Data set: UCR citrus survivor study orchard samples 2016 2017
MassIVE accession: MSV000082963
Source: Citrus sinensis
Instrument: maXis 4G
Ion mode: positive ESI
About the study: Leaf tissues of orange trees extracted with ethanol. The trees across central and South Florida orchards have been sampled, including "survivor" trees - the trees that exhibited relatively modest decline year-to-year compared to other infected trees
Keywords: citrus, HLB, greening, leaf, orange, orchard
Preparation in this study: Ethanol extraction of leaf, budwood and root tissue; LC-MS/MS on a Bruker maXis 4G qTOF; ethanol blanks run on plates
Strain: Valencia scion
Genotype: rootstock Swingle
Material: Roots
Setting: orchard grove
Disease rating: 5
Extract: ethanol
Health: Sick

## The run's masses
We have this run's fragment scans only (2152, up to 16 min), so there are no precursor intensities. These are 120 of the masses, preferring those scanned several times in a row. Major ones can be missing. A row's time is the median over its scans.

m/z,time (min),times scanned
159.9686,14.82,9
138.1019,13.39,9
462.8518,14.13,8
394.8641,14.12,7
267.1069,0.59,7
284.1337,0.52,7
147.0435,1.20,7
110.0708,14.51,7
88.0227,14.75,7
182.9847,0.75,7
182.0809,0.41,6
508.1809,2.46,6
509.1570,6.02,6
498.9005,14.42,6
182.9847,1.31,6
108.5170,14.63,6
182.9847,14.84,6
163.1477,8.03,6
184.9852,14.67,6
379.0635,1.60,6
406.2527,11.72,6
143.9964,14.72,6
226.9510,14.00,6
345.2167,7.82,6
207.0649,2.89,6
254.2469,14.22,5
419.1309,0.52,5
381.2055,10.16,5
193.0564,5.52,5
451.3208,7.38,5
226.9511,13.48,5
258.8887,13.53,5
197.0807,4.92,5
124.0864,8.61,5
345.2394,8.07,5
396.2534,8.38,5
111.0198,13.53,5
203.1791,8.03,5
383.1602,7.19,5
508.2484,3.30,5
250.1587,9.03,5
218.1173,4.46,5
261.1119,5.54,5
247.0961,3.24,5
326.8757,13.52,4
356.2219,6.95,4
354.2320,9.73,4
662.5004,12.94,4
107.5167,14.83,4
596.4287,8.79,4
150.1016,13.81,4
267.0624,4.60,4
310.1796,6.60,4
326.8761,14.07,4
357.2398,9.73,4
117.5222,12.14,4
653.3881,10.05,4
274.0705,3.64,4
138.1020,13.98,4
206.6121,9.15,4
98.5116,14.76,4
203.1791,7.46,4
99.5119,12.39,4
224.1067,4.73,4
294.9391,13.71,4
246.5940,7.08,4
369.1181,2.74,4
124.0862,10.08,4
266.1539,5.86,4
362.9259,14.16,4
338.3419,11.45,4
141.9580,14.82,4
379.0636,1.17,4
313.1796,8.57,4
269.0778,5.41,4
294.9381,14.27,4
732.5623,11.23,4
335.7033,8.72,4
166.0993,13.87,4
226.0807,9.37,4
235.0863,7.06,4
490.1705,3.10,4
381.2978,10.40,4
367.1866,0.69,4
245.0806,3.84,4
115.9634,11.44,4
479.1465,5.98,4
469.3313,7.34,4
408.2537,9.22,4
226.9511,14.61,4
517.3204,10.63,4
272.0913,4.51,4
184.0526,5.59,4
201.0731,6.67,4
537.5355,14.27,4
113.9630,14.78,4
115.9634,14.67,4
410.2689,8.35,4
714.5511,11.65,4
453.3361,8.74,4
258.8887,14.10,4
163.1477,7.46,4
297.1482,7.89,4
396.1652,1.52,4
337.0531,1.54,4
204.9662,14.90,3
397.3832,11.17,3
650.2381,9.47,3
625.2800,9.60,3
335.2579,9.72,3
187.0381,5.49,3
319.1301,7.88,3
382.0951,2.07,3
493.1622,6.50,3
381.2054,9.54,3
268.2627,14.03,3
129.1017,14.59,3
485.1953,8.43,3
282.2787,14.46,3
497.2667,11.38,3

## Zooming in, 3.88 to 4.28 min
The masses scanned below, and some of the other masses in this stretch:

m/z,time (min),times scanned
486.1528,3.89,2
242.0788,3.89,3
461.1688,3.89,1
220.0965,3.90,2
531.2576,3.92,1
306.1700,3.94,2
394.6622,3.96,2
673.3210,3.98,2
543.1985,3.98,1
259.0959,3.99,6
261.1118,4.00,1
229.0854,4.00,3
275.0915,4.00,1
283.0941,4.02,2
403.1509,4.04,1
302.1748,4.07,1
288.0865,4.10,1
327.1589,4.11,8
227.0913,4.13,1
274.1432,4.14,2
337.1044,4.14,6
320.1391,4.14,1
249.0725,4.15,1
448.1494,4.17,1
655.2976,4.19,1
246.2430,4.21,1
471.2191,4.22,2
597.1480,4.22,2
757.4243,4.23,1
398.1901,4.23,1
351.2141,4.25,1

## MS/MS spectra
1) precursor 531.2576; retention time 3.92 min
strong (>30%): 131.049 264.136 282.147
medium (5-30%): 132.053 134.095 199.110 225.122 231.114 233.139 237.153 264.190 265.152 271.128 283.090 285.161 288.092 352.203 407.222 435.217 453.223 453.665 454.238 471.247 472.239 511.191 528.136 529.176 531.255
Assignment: Best ion formula, uncertain: C29H39O9+. This scan alone may not settle the call.
Annotated peaks:
531.255: C29H39O9+ precursor
453.223: C27H33O6+
435.217: C27H31O5+
407.222: C26H31O4+
285.161: C22H21+
233.139: C11H21O5+
231.114: C18H15+
199.110: C14H15O+
131.049: C9H7O+

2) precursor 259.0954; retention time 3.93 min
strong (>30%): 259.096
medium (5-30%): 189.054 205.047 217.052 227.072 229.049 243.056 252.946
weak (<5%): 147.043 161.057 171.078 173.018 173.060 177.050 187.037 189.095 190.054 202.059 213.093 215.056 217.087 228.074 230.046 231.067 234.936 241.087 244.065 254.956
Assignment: Ion C15H15O4+, likely [M+H]+ of C15H14O4; structure open.

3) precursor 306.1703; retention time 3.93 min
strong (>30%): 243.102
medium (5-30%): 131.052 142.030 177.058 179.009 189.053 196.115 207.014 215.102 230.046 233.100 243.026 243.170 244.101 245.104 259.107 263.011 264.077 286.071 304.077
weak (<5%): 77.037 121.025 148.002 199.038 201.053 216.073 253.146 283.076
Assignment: Best ion formula, uncertain: C17H24NO4+.
Annotated peaks:
243.102: C15H15O3+
189.053: C11H9O3+
77.037: C6H5+

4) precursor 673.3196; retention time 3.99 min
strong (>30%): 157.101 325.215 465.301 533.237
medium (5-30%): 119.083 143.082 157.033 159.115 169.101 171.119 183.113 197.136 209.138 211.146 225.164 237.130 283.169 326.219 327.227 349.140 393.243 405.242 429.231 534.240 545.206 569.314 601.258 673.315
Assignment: Small ions: 157.101 C12H13+. Candidate ion formulas, none certain: C34H50NaO12+ 0.14. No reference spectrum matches.

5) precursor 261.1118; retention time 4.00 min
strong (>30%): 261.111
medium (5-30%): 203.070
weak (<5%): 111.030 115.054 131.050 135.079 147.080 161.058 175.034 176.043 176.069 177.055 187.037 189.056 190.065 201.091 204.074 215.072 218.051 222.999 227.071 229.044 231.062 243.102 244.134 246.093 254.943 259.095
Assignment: The ion is C15H17O4+. This scan alone may not settle the call.
Annotated peaks:
261.111: C15H17O4+ precursor
243.102: C15H15O3+
227.071: C14H11O3+
203.070: C12H11O3+
201.091: C13H13O2+
187.037: C11H7O3+
177.055: C10H9O3+
147.080: C10H11O+
135.079: C9H11O+
131.050: C9H7O+
115.054: C9H7+

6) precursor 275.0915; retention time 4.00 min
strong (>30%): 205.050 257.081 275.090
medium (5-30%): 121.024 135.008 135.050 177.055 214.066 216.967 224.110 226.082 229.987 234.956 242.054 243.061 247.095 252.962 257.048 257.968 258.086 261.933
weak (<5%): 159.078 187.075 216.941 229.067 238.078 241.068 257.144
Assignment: Ion C15H15O5+, likely [M+H]+ of C15H14O5; structure open.
Annotated peaks:
275.090: C15H15O5+ precursor
257.081: C15H13O4+
247.095: C14H15O4+
205.050: C11H9O4+
187.075: C12H11O2+
177.055: C10H9O3+

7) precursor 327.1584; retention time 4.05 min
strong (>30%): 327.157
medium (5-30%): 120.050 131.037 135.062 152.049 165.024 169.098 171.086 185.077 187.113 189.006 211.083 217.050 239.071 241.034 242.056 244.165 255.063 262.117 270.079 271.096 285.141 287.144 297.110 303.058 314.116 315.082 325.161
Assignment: Best ion formula, uncertain: C20H23O4+.

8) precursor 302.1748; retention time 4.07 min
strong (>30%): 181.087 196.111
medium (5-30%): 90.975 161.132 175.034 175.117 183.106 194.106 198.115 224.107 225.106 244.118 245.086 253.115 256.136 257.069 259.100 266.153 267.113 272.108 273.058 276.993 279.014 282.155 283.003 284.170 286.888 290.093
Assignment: Best ion formula, uncertain: C18H24NO3+.

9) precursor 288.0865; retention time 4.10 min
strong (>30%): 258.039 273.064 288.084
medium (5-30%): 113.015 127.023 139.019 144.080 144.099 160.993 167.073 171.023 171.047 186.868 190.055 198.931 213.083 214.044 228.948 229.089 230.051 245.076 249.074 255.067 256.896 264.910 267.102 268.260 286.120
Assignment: Best ion formula, uncertain: C15H14NO5+.

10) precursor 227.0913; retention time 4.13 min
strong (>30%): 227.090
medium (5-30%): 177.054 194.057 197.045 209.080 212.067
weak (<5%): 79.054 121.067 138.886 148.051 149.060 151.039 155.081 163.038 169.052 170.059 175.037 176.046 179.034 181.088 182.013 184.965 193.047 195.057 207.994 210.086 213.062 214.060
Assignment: The ion is C11H15O5+.
Annotated peaks:
227.090: C11H15O5+ precursor
209.080: C11H13O4+
197.045: C9H9O5+
179.034: C9H7O4+
177.054: C10H9O3+
175.037: C10H7O3+
163.038: C9H7O3+
151.039: C8H7O3+
149.060: C9H9O2+
79.054: C6H7+

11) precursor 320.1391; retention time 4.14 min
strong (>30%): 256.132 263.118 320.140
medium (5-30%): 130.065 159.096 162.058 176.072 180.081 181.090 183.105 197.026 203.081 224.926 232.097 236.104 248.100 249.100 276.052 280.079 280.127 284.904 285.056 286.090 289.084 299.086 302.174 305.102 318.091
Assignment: Best ion formula, uncertain: C19H18N3O2+.

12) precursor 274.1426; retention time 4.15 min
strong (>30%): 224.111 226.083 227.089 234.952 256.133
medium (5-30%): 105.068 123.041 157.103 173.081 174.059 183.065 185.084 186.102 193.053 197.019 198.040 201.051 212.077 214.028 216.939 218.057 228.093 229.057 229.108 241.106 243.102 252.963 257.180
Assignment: Best ion formula, uncertain: C16H20NO3+. Some main peaks are unassigned, so the spectrum may be mixed.

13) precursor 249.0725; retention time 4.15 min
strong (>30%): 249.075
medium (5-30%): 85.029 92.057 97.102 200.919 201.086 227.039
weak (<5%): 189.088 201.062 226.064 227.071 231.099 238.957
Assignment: The ion is C11H14NaO5+. Another ion of the same compound would help confirm this.

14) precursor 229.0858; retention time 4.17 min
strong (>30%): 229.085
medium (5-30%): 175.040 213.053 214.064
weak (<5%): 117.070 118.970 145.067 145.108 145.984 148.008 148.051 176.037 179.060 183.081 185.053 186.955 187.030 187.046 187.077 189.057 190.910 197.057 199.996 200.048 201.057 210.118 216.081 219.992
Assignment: The ion is C14H13O3+.

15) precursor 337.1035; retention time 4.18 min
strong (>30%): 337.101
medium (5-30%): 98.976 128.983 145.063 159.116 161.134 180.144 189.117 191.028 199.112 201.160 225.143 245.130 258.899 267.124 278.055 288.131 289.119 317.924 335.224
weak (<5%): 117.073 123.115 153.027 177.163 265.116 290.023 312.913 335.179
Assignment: The ion is C18H18NaO5+. Another ion of the same compound would help confirm this.

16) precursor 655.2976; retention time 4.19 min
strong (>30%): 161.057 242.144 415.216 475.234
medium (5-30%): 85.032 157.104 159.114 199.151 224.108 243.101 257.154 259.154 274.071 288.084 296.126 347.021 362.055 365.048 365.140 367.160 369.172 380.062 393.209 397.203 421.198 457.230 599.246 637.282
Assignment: Best ion formula, uncertain: C32H47O14+. This scan alone may not settle the call.
Annotated peaks:
637.282: C32H45O13+
457.230: C19H37O12+
415.216: C17H35O11+
397.203: C17H33O10+
393.209: C18H33O9+
369.172: C15H29O10+
367.160: C15H27O10+
365.140: C15H25O10+
365.048: C16H13O10+
347.021: C12H11O12+
259.154: C13H23O5+
257.154: C17H21O2+
243.101: C15H15O3+

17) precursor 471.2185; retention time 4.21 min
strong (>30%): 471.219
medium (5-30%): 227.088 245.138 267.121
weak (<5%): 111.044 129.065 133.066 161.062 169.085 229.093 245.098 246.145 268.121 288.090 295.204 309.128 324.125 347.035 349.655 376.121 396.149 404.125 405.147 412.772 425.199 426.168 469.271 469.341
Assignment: Ion C21H36NaO10+, likely [M+Na]+ of C21H36O10; structure open. This scan alone may not settle the call.
Annotated peaks:
471.219: C21H36NaO10+ precursor
309.128: C14H22NaO6+
245.138: C12H21O5+
245.098: C9H18NaO6+
227.088: C9H16NaO5+
169.085: C9H13O3+
133.066: C9H9O+
111.044: C6H7O2+

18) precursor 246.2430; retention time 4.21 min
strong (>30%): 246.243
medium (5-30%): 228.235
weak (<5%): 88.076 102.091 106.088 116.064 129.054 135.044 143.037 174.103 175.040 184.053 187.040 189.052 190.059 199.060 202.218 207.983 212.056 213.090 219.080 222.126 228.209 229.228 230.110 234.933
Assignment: Best ion formula, uncertain: C14H32NO2+.

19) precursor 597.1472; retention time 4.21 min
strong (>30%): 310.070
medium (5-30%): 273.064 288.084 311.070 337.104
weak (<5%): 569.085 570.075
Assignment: The ion is C30H26N2NaO10+.

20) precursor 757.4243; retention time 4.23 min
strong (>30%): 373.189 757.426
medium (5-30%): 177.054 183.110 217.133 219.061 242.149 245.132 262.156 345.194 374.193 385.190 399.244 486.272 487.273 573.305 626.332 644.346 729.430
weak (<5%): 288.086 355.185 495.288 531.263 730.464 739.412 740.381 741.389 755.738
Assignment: Best ion formula, uncertain: C37H57N8O9+.
Annotated peaks:
757.426: C37H57N8O9+ precursor
741.389: C36H53N8O9+
739.412: C37H55N8O8+
729.430: C36H57N8O8+
644.346: C36H46N5O6+
531.263: C24H35N8O6+
242.149: C11H20N3O3+
217.133: C13H17N2O+
177.054: C10H9O3+
Chance of each structure for C37H56N8O9 [M+H]+:
CCC(C)C1NC(=O)C(C)NC(=O)C(CC(C)C)NC(=O)C(CO)NC(=O)C(CCC(N)=O)NC(=O)C(Cc2ccccc2)NC(=O)C2CCCN2C1=O 0.11
CCC(C)C1NC(=O)CNC(=O)C2CCCN2C(=O)C(CC(C)C)NC(=O)CNC(=O)C(Cc2ccc(O)cc2)NC(=O)C(C(C)C)NC(=O)CNC1=O 0.04
none of these 0.85

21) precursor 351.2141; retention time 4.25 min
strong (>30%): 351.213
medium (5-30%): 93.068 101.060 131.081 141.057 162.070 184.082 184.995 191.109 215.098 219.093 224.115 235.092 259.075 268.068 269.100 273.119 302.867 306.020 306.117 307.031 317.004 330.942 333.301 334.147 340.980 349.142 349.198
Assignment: Best ion formula, uncertain: C18H32NaO5+. Another ion of the same compound would help confirm this.

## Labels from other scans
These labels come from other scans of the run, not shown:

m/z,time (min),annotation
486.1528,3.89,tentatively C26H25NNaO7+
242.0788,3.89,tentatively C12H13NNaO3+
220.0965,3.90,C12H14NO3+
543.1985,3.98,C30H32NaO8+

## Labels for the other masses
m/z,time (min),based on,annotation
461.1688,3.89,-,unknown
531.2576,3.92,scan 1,tentatively C29H39O9+
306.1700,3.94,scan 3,tentatively C17H24NO4+
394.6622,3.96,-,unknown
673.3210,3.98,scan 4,unknown
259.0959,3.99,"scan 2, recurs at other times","probably C15H14O4 [M+H]+ (perhaps background, or a peak's tail)"
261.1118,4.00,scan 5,probably C15H17O4+
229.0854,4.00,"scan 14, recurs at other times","probably C14H13O3+ (perhaps background, or a peak's tail)"
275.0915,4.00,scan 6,probably C15H14O5 [M+H]+
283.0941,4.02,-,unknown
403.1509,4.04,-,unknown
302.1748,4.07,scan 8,tentatively C18H24NO3+
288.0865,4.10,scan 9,tentatively C15H14NO5+
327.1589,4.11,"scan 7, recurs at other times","tentatively C20H23O4+ (perhaps background, or a peak's tail)"
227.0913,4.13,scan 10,C11H15O5+
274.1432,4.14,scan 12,tentatively C16H20NO3+ (the spectrum may be mixed)
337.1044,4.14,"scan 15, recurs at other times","probably C18H18NaO5+ (perhaps background, or a peak's tail)"
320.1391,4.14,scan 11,tentatively C19H18N3O2+
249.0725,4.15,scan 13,probably C11H14NaO5+
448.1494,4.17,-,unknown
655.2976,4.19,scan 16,tentatively C32H47O14+
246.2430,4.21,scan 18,tentatively C14H32NO2+
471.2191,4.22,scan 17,probably C21H36O10 [M+Na]+
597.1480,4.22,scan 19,C30H26N2NaO10+
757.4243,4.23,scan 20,tentatively C37H57N8O9+
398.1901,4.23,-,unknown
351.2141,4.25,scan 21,tentatively C18H32NaO5+